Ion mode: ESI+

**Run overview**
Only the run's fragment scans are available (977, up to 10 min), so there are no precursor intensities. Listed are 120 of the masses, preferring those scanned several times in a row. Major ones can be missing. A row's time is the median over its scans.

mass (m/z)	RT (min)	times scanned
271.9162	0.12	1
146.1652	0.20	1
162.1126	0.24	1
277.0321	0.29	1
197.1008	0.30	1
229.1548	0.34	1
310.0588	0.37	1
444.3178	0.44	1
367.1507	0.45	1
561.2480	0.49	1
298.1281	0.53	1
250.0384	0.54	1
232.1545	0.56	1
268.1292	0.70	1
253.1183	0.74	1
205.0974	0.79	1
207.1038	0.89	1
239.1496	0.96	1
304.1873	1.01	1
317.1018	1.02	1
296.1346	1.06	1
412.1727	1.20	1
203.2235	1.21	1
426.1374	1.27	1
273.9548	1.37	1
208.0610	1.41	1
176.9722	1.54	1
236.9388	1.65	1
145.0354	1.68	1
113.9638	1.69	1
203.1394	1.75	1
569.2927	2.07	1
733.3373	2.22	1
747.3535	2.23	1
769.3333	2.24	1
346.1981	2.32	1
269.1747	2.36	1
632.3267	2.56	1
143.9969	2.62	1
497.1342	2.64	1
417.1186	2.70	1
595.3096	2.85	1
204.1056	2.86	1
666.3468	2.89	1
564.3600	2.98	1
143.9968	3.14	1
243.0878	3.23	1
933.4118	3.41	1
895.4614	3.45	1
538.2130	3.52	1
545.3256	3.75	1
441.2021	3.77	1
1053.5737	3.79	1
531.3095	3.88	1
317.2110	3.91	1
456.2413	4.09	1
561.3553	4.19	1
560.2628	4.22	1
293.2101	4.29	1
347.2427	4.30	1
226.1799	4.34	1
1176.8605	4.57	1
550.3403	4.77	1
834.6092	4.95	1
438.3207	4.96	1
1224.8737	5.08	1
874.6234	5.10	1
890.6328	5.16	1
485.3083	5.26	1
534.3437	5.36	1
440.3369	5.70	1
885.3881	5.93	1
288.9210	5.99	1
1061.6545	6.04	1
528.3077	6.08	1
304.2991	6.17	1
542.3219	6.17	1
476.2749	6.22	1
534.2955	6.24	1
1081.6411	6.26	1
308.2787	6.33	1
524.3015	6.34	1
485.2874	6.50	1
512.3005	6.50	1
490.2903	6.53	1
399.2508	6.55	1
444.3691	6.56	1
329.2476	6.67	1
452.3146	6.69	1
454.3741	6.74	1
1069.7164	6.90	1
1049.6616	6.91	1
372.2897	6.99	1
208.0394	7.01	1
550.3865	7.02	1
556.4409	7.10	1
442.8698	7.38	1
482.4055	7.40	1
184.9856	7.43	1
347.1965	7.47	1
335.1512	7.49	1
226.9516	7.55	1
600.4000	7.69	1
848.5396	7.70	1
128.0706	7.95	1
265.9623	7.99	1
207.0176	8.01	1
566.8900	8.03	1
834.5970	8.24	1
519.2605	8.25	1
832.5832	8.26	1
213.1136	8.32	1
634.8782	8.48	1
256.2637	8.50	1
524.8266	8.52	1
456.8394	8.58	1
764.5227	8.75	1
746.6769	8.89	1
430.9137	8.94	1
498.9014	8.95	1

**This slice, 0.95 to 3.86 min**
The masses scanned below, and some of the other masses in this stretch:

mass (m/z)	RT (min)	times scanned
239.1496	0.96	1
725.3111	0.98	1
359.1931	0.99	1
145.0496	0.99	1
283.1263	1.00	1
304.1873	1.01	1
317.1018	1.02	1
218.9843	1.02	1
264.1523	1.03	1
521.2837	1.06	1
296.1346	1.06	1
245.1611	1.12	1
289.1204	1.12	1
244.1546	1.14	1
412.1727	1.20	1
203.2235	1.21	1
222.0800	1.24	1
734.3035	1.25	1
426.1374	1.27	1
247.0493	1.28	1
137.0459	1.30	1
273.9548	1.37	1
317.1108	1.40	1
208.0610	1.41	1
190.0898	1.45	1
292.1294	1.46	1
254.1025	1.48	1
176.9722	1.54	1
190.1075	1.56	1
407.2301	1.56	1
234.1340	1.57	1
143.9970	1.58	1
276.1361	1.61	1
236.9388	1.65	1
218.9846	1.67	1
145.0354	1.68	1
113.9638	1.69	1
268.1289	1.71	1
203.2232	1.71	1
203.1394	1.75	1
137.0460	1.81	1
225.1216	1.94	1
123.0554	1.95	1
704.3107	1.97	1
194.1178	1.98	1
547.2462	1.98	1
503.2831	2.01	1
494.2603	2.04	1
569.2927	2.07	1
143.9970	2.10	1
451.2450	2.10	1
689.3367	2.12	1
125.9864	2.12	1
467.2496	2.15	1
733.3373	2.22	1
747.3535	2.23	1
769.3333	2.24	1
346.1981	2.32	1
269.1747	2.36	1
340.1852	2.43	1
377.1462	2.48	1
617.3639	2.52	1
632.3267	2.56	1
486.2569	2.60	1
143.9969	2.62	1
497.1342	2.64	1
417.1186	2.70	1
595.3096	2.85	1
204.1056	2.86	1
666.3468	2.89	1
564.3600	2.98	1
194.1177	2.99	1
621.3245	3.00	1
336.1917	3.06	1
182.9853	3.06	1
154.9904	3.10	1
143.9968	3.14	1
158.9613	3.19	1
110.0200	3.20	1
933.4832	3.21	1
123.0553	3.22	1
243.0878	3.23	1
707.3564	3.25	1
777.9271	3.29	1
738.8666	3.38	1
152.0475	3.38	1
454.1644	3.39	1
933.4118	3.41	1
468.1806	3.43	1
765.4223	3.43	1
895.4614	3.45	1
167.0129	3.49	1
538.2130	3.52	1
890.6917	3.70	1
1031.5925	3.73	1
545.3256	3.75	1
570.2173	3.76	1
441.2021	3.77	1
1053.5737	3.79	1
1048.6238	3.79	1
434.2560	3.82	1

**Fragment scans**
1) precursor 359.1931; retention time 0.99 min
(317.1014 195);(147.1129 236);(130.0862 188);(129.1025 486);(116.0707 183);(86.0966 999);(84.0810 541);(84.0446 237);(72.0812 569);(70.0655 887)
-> Ion formula probably C15H27N4O6+. This ion alone may not settle the call. Confidence 0.55.
Peak assignments:
  70.0655 C4H8N+
  72.0812 C4H10N+
  84.0446 C4H6NO+
  84.0810 C5H10N+
  86.0966 C5H12N+
  116.0707 C5H10NO2+
  129.1025 C6H13N2O+
  130.0862 C6H12NO2+
  147.1129 C6H15N2O2+

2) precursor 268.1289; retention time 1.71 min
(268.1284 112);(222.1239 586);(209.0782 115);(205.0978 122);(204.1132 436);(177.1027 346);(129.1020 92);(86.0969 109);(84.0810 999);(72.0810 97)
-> Ion formula probably C12H18N3O4+. Confidence 0.73. Class: Carboxylic acids and derivatives.
Peak assignments:
  72.0810 C4H10N+
  84.0810 C5H10N+
  86.0969 C5H12N+
  129.1020 C6H13N2O+
  177.1027 C10H13N2O+
  204.1132 C11H14N3O+
  205.0978 C11H13N2O2+
  222.1239 C11H16N3O2+
  268.1284 C12H18N3O4+ (precursor)

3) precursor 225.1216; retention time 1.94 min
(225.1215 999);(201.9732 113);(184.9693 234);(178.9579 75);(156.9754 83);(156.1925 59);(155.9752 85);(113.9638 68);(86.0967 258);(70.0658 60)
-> Ion formula probably C9H18N2NaO3+. This ion alone may not settle the call.

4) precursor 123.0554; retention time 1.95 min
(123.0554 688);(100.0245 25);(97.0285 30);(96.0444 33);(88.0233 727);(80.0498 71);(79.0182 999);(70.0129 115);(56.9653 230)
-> Likely formula C6H6N2O ([M+H]+, ion C6H7N2O+).

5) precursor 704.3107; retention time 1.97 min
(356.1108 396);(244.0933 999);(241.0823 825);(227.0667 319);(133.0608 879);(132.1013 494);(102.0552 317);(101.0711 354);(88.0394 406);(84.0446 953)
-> By mass alone: 102.0552 C4H8NO2+, 101.0711 C4H9N2O+, 88.0394 C3H6NO2+, 84.0446 C4H6NO+. Often a marker: 84.0446 (glutamate or glutamine fragment); isomers are possible. Formula: undetermined. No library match.

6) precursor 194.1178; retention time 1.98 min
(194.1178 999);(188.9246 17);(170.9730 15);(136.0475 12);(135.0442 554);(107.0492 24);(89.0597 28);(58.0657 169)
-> [M]+ of C11H16NO2; best candidate, uncertain: (4-carboxyphenyl)methyl-trimethylazanium, C[N+](C)(C)Cc1ccc(C(=O)O)cc1. Confidence 0.58.
Chance of each structure for C11H16NO2 [M]+:
  0.58 (4-carboxyphenyl)methyl-trimethylazanium, C[N+](C)(C)Cc1ccc(C(=O)O)cc1
  0.06 (3-carboxyphenyl)methyl-trimethylazanium, C[N+](C)(C)Cc1cccc(C(=O)O)c1
  0.36 other
Peak assignments:
  58.0657 C3H8N+
  107.0492 C7H7O+
  135.0442 C8H7O2+
  194.1178 C11H16NO2+ (precursor)

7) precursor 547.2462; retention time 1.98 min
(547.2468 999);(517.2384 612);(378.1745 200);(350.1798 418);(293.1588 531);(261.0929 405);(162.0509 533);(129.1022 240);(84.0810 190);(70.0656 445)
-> By mass alone: 129.1022 C6H13N2O+, 84.0810 C5H10N+, 70.0656 C4H8N+. Often a marker: 84.0810 (lysine or pipecolate immonium), 70.0656 (proline immonium); isomers are possible. Formula: undetermined. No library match.

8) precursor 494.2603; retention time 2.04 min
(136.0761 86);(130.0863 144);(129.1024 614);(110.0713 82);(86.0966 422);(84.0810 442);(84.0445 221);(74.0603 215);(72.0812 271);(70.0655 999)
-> By mass alone: 136.0761 C8H10NO+, 130.0863 C6H12NO2+, 129.1024 C6H13N2O+, 110.0713 C5H8N3+, 86.0966 C5H12N+, 84.0810 C5H10N+, 84.0445 C4H6NO+, 74.0603 C3H8NO+, 72.0812 C4H10N+, 70.0655 C4H8N+. Often a marker: 86.0966 (leucine or isoleucine immonium), 84.0810 (lysine or pipecolate immonium), 84.0445 (glutamate or glutamine fragment); isomers are possible. Tentative formulas, best first: C23H36N5O7+, score 0.08. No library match.

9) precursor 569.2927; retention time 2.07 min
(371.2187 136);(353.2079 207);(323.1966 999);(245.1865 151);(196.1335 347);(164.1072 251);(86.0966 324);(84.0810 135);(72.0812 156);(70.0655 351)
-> Precursor loses C12H20O10 to 245.1865. By mass alone: 164.1072 C10H14NO+, 86.0966 C5H12N+, 84.0810 C5H10N+, 72.0812 C4H10N+, 70.0655 C4H8N+. Often a marker: 86.0966 (leucine or isoleucine immonium), 70.0655 (proline immonium); isomers are possible. Formula: undetermined. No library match.

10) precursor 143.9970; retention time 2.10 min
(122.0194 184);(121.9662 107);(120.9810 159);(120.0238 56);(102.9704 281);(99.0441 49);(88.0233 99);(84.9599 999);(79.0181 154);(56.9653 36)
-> Reads as inorganic or metal-containing ion. Confidence 0.80.

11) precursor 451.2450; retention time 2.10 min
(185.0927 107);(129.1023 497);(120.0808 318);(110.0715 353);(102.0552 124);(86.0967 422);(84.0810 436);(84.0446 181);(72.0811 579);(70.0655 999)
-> By mass alone: 129.1023 C6H13N2O+, 120.0808 C8H10N+, 110.0715 C5H8N3+, 102.0552 C4H8NO2+, 86.0967 C5H12N+, 84.0810 C5H10N+, 84.0446 C4H6NO+, 72.0811 C4H10N+, 70.0655 C4H8N+. Often a marker: 120.0808 (phenylalanine immonium), 110.0715 (histidine immonium), 86.0967 (leucine or isoleucine immonium); isomers are possible. Tentative formulas, best first: C24H31N6O3+, score 0.23; C23H35N2O7+, score 0.09. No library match.

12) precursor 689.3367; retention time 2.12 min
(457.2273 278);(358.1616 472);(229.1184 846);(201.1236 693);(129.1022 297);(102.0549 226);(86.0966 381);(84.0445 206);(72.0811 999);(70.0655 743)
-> Ion formula probably C28H54N6NaO8S2+. This ion alone may not settle the call. Confidence 0.63.
Peak assignments:
  70.0655 C4H8N+
  72.0811 C4H10N+
  84.0445 C4H6NO+
  86.0966 C5H12N+
  102.0549 C4H8NO2+
  129.1022 C6H13N2O+
  201.1236 C9H17N2O3+

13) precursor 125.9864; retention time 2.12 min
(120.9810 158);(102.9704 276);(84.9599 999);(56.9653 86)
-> Reads as calcium adduct ion (CaC3H4NO2+). Confidence 0.65.

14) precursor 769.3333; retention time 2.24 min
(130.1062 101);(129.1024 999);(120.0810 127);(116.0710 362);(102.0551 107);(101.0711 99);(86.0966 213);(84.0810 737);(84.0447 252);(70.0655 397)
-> Ion formula probably C30H50N8NaO14+. This ion alone may not settle the call. Confidence 0.69.
Peak assignments:
  70.0655 C4H8N+
  84.0447 C4H6NO+
  84.0810 C5H10N+
  86.0966 C5H12N+
  101.0711 C4H9N2O+
  102.0551 C4H8NO2+
  116.0710 C5H10NO2+
  120.0810 C8H10N+
  129.1024 C6H13N2O+

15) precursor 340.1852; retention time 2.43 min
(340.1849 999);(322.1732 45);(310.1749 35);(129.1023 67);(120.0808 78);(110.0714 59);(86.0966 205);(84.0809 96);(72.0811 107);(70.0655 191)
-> Ion formula probably C16H26N3O5+. This ion alone may not settle the call. Confidence 0.85.
Peak assignments:
  70.0655 C4H8N+
  72.0811 C4H10N+
  84.0809 C5H10N+
  86.0966 C5H12N+
  110.0714 C5H8N3+
  120.0808 C8H10N+
  129.1023 C6H13N2O+
  310.1749 C15H24N3O4+
  340.1849 C16H26N3O5+ (precursor)

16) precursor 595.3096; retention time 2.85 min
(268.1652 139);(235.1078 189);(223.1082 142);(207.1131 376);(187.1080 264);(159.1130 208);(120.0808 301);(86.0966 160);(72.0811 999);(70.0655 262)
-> Likely formula C27H42N6O9 ([M+H]+, ion C27H43N6O9+). Confidence 0.95. Class: Polypeptides.
Peak assignments:
  70.0655 C4H8N+
  72.0811 C4H10N+
  86.0966 C5H12N+
  120.0808 C8H10N+
  159.1130 C7H15N2O2+
  187.1080 C8H15N2O3+
  207.1131 C11H15N2O2+
  223.1082 C11H15N2O3+
  235.1078 C12H15N2O3+
  268.1652 C13H22N3O3+

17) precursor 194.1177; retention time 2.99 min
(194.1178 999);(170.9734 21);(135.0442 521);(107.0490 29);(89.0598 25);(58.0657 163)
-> [M]+ of C11H16NO2; best candidate, uncertain: (4-carboxyphenyl)methyl-trimethylazanium, C[N+](C)(C)Cc1ccc(C(=O)O)cc1. Confidence 0.58.
Chance of each structure for C11H16NO2 [M]+:
  0.58 (4-carboxyphenyl)methyl-trimethylazanium, C[N+](C)(C)Cc1ccc(C(=O)O)cc1
  0.06 (3-carboxyphenyl)methyl-trimethylazanium, C[N+](C)(C)Cc1cccc(C(=O)O)c1
  0.36 other
Peak assignments:
  58.0657 C3H8N+
  107.0490 C7H7O+
  135.0442 C8H7O2+
  194.1178 C11H16NO2+ (precursor)

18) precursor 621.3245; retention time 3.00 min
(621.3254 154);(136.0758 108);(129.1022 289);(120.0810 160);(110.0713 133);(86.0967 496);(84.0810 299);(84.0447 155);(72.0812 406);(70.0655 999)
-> Likely formula C27H46N6O9 ([M+Na]+, ion C27H46N6NaO9+). This ion alone may not settle the call. Confidence 0.77.
Peak assignments:
  70.0655 C4H8N+
  72.0812 C4H10N+
  84.0447 C4H6NO+
  84.0810 C5H10N+
  86.0967 C5H12N+
  110.0713 C5H8N3+
  120.0810 C8H10N+
  129.1022 C6H13N2O+
  136.0758 C8H10NO+
  621.3254 C27H46N6NaO9+ (precursor)

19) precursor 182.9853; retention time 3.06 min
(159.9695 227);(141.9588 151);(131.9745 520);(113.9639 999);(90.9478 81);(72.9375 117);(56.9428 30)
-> Reads as inorganic or metal-containing ion. Confidence 0.80.

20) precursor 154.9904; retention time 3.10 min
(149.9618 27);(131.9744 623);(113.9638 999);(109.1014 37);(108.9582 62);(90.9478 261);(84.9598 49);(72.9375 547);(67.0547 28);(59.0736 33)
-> Reads as inorganic or metal-containing ion. Confidence 0.80.

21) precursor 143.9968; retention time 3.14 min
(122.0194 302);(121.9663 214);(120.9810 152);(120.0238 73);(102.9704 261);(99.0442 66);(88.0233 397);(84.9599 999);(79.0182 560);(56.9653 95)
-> Reads as inorganic or metal-containing ion. This scan alone may not settle the call. Confidence 0.78.

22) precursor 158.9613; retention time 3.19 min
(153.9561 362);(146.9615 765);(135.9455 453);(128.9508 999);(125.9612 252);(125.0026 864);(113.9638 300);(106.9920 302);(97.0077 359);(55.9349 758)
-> Reads as salt cluster ion. Confidence 0.80.

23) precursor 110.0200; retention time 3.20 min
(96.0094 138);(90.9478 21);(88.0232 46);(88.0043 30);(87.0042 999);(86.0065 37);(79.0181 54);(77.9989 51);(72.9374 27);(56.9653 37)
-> Reads as inorganic or metal-containing ion. Confidence 0.92.

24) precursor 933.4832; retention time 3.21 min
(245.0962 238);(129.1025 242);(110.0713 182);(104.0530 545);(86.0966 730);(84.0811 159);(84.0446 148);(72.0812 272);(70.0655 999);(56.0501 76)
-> By mass alone: 129.1025 C6H13N2O+, 110.0713 C5H8N3+, 86.0966 C5H12N+, 84.0811 C5H10N+, 84.0446 C4H6NO+, 72.0812 C4H10N+, 70.0655 C4H8N+, 56.0501 C3H6N+. Often a marker: 110.0713 (histidine immonium), 86.0966 (leucine or isoleucine immonium), 84.0811 (lysine or pipecolate immonium); isomers are possible. Formula: undetermined. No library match.

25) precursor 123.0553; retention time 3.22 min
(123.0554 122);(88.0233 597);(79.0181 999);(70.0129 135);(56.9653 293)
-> Likely formula C6H6N2O ([M+H]+, ion C6H7N2O+).

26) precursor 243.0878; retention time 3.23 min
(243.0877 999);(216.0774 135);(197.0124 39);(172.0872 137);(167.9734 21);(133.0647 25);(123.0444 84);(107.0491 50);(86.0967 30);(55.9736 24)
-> [M+H]+ of C12H10N4O2, probably lumichrome, Cc1cc2nc3[nH]c(=O)[nH]c(=O)c3nc2cc1C. Confidence 0.82. Class: Pteridines and derivatives.
Chance of each structure for C12H10N4O2 [M+H]+:
  0.82 lumichrome, Cc1cc2nc3[nH]c(=O)[nH]c(=O)c3nc2cc1C
  0.18 other
Peak assignments:
  107.0491 C7H7O+
  123.0444 C7H7O2+
  133.0647 C9H9O+
  172.0872 C10H10N3+
  216.0774 C11H10N3O2+
  243.0877 C12H11N4O2+ (precursor)

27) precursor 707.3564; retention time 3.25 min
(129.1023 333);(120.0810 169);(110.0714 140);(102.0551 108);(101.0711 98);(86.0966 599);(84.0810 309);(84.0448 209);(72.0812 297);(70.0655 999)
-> By mass alone: 129.1023 C6H13N2O+, 120.0810 C8H10N+, 110.0714 C5H8N3+, 102.0551 C4H8NO2+, 101.0711 C4H9N2O+, 86.0966 C5H12N+, 84.0810 C5H10N+, 84.0448 C4H6NO+, 72.0812 C4H10N+, 70.0655 C4H8N+. Often a marker: 120.0810 (phenylalanine immonium), 86.0966 (leucine or isoleucine immonium), 84.0810 (lysine or pipecolate immonium); isomers are possible. Formula: undetermined. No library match.

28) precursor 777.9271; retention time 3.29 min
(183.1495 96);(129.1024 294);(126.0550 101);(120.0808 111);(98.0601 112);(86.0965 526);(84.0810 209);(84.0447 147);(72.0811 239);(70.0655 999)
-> By mass alone: 129.1024 C6H13N2O+, 126.0550 C6H8NO2+, 120.0808 C8H10N+, 98.0601 C5H8NO+, 86.0965 C5H12N+, 84.0810 C5H10N+, 84.0447 C4H6NO+, 72.0811 C4H10N+, 70.0655 C4H8N+. Often a marker: 86.0965 (leucine or isoleucine immonium), 84.0810 (lysine or pipecolate immonium), 70.0655 (proline immonium); isomers are possible. Formula: undetermined. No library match.

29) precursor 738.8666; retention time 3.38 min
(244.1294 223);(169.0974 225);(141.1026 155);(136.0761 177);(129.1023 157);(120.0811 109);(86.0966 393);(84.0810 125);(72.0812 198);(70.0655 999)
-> By mass alone: 169.0974 C8H13N2O2+, 141.1026 C7H13N2O+, 136.0761 C8H10NO+, 129.1023 C6H13N2O+, 120.0811 C8H10N+, 86.0966 C5H12N+, 84.0810 C5H10N+, 72.0812 C4H10N+, 70.0655 C4H8N+. Often a marker: 136.0761 (tyrosine immonium), 86.0966 (leucine or isoleucine immonium), 70.0655 (proline immonium); isomers are possible. Formula: undetermined. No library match.

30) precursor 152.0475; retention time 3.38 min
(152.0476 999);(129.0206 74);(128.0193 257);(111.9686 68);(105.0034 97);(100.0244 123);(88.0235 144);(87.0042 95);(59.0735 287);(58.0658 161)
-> Ion formula probably C6H11KNO+. This ion alone may not settle the call.

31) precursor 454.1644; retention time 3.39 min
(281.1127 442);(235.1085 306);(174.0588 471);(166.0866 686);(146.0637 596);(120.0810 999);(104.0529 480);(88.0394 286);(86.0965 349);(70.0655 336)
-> Likely formula C20H27N3O7S ([M+H]+, ion C20H28N3O7S+). Confidence 0.99. Class: Polypeptides.
Chance of each structure for C20H27N3O7S [M+H]+:
  0.23 CSCCC(NC(C)=O)C(=O)NC(CC(=O)O)C(=O)NC(Cc1ccccc1)C(=O)O (in silico)
  0.77 other
Peak assignments:
  70.0655 C4H8N+
  86.0965 C5H12N+
  88.0394 C3H6NO2+
  104.0529 C4H10NS+
  120.0810 C8H10N+
  146.0637 C6H12NOS+
  166.0866 C9H12NO2+
  174.0588 C7H12NO2S+
  235.1085 C12H15N2O3+
  281.1127 C13H17N2O5+

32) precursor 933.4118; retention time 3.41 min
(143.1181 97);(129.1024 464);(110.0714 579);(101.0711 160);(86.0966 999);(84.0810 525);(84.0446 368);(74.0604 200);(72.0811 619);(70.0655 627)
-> By mass alone: 143.1181 C7H15N2O+, 129.1024 C6H13N2O+, 110.0714 C5H8N3+, 101.0711 C4H9N2O+, 86.0966 C5H12N+, 84.0810 C5H10N+, 84.0446 C4H6NO+, 74.0604 C3H8NO+, 72.0811 C4H10N+, 70.0655 C4H8N+. Often a marker: 110.0714 (histidine immonium), 86.0966 (leucine or isoleucine immonium), 84.0810 (lysine or pipecolate immonium); isomers are possible. Formula: undetermined. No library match.

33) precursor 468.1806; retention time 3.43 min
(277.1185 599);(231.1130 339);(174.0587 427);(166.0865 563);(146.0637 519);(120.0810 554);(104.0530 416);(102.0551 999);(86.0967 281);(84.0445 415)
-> Likely formula C21H29N3O7S ([M+H]+, ion C21H30N3O7S+). Confidence 1.00. Class: Polypeptides.
Chance of each structure for C21H29N3O7S [M+H]+:
  0.22 CSCCC(NC(C)=O)C(=O)NC(CCC(=O)O)C(=O)NC(Cc1ccccc1)C(=O)O (in silico)
  0.78 other
Peak assignments:
  84.0445 C4H6NO+
  86.0967 C5H12N+
  102.0551 C4H8NO2+
  104.0530 C4H10NS+
  120.0810 C8H10N+
  146.0637 C6H12NOS+
  166.0865 C9H12NO2+
  174.0587 C7H12NO2S+
  231.1130 C13H15N2O2+
  277.1185 C14H17N2O4+

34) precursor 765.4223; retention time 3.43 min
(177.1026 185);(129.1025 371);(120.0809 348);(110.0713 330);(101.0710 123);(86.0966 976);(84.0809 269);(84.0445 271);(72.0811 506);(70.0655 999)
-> By mass alone: 129.1025 C6H13N2O+, 120.0809 C8H10N+, 110.0713 C5H8N3+, 101.0710 C4H9N2O+, 86.0966 C5H12N+, 84.0809 C5H10N+, 84.0445 C4H6NO+, 72.0811 C4H10N+, 70.0655 C4H8N+. Often a marker: 120.0809 (phenylalanine immonium), 110.0713 (histidine immonium), 86.0966 (leucine or isoleucine immonium); isomers are possible. Formula: undetermined. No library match.

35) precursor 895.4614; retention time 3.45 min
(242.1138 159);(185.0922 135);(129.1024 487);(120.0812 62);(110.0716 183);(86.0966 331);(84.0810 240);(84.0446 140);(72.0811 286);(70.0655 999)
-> By mass alone: 129.1024 C6H13N2O+, 120.0812 C8H10N+, 86.0966 C5H12N+, 84.0810 C5H10N+, 84.0446 C4H6NO+, 72.0811 C4H10N+, 70.0655 C4H8N+. Often a marker: 86.0966 (leucine or isoleucine immonium), 84.0810 (lysine or pipecolate immonium), 70.0655 (proline immonium); isomers are possible. Formula: undetermined. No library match.

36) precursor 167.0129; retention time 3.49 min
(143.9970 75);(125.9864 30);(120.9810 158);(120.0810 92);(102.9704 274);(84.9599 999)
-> Reads as inorganic or metal-containing ion. Confidence 0.80.

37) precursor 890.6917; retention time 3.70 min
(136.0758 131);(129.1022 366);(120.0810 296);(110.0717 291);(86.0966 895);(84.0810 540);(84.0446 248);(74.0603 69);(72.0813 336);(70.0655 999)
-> By mass alone: 136.0758 C8H10NO+, 120.0810 C8H10N+, 86.0966 C5H12N+, 84.0810 C5H10N+, 84.0446 C4H6NO+, 74.0603 C3H8NO+, 72.0813 C4H10N+, 70.0655 C4H8N+. Often a marker: 120.0810 (phenylalanine immonium), 86.0966 (leucine or isoleucine immonium), 84.0810 (lysine or pipecolate immonium); isomers are possible. Formula: undetermined. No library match.

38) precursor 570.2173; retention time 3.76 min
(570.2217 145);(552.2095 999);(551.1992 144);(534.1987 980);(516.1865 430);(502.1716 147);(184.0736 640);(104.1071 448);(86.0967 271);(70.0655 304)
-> C26H36NO13+ fits the precursor's mass; [M+H]+ of C26H35NO13. Structure not assigned.
Peak assignments:
  70.0655 C4H8N+
  86.0967 C5H12N+
  104.1071 C5H14NO+
  502.1716 C25H28NO10+
  516.1865 C26H30NO10+
  534.1987 C26H32NO11+
  551.1992 C26H33NO12+•
  552.2095 C26H34NO12+
  570.2217 C26H36NO13+ (precursor)

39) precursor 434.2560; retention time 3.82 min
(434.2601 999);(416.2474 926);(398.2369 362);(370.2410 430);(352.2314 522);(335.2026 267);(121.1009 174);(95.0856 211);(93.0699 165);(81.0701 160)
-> Precursor loses CH2O2 + H2O to 370.2410. Tentative formulas, best first: C21H40NO6S+, score 0.62. Top candidate: [M+H]+ of C21H39NO6S. Under C21H40NO6S+: fragments: 416.2474 C21H38NO5S+, 398.2369 C21H36NO4S+, 370.2410 C20H36NO3S+, 352.2314 C20H34NO2S+, 335.2026 C20H31O2S+, 121.1009 C9H13+, 95.0856 C7H11+, 93.0699 C7H9+, 81.0701 C6H9+. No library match.

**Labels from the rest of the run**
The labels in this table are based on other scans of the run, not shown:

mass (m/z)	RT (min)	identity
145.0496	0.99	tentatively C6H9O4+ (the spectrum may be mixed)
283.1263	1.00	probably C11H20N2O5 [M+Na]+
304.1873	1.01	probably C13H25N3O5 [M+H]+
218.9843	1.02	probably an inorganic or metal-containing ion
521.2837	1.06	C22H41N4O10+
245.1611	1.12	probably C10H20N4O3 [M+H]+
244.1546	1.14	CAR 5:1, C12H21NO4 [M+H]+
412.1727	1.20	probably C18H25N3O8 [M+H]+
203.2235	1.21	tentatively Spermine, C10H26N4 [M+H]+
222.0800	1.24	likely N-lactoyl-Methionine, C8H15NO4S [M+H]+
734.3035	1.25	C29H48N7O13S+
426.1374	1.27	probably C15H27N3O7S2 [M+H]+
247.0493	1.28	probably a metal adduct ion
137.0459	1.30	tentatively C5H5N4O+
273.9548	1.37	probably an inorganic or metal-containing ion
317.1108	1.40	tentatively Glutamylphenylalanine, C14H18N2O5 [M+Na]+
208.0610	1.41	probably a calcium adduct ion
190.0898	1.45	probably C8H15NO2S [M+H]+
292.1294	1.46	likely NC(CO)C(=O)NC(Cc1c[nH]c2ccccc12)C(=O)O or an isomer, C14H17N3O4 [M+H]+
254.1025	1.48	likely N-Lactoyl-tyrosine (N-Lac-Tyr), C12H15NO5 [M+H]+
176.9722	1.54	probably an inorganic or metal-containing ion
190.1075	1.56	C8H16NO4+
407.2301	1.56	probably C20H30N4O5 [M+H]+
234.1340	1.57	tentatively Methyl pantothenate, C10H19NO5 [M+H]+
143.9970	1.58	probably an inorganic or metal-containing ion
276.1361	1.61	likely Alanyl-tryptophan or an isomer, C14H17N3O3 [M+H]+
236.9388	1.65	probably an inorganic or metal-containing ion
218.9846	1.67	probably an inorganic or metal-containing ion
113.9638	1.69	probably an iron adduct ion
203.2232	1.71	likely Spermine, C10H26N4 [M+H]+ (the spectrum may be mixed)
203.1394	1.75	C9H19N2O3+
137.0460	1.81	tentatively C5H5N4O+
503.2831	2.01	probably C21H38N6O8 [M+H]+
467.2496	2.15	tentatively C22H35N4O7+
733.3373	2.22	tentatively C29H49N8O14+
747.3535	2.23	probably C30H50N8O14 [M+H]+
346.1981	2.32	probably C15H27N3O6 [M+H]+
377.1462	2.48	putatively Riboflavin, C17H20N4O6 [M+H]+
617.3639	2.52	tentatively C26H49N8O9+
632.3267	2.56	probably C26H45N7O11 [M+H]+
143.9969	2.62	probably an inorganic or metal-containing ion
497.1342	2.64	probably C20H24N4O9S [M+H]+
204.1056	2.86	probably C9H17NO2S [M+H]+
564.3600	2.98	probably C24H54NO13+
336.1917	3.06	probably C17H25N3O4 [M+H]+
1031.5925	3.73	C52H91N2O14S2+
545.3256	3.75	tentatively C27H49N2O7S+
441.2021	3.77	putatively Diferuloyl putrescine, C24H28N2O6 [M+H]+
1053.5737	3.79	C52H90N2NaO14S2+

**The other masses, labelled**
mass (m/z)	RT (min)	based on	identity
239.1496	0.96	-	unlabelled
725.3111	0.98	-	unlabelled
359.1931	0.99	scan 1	tentatively C15H27N4O6+
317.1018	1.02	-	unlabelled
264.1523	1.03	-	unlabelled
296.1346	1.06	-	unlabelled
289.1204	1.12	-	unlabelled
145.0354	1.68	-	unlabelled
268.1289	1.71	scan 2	tentatively C12H18N3O4+
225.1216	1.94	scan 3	tentatively C9H18N2NaO3+
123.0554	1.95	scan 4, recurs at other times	probably C6H6N2O [M+H]+ (perhaps background, or a peak's tail)
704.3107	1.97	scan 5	unlabelled
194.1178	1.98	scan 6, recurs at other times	tentatively (4-carboxyphenyl)methyl-trimethylazanium, C11H16NO2 [M]+, usually a lab contaminant (perhaps background, or a peak's tail)
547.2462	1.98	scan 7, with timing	probably [M+2Na-H]+ of the molecule that gives 503.2831 (C21H38N6O8)
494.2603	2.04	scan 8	unlabelled
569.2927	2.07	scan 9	unlabelled
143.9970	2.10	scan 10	probably an inorganic or metal-containing ion
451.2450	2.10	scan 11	unlabelled
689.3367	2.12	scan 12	tentatively C28H54N6NaO8S2+
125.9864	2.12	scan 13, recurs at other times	probably a calcium adduct ion (perhaps background, or a peak's tail)
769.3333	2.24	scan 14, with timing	probably [M+Na]+ of the molecule that gives 747.3535 (C30H50N8O14)
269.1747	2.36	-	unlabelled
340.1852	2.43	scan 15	tentatively C16H26N3O5+
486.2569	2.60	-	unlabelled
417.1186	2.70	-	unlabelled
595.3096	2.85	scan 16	probably C27H42N6O9 [M+H]+
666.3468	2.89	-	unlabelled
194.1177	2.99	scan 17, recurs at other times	tentatively (4-carboxyphenyl)methyl-trimethylazanium, C11H16NO2 [M]+, usually a lab contaminant (perhaps background, or a peak's tail)
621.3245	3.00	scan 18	probably C27H46N6O9 [M+Na]+
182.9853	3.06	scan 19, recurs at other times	probably an inorganic or metal-containing ion (perhaps background, or a peak's tail)
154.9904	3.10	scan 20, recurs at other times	probably an inorganic or metal-containing ion (perhaps background, or a peak's tail)
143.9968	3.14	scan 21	probably an inorganic or metal-containing ion
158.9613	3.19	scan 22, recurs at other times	probably a salt cluster ion (perhaps background, or a peak's tail)
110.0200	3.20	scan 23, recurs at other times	probably an inorganic or metal-containing ion (perhaps background, or a peak's tail)
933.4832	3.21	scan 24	unlabelled
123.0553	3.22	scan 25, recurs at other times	probably C6H6N2O [M+H]+ (perhaps background, or a peak's tail)
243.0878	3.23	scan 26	likely lumichrome, C12H10N4O2 [M+H]+
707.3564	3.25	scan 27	unlabelled
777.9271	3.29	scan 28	unlabelled
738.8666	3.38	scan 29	unlabelled
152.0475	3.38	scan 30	tentatively C6H11KNO+
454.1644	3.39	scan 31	probably C20H27N3O7S [M+H]+
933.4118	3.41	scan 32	unlabelled
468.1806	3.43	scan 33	probably C21H29N3O7S [M+H]+
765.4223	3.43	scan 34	unlabelled
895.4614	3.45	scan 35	unlabelled
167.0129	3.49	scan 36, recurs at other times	probably an inorganic or metal-containing ion (perhaps background, or a peak's tail)
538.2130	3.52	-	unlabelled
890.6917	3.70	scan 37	unlabelled
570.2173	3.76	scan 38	probably C26H35NO13 [M+H]+
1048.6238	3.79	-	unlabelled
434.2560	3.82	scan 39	unlabelled

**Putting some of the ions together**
- At 2.01 min, 2 masses probably come from one molecule, C21H38N6O8: 503.2831 [M+H]+ and 547.2462 [M+2Na-H]+.
- At 2.23 min, 2 masses probably come from one molecule, C30H50N8O14: 747.3535 [M+H]+ and 769.3333 [M+Na]+.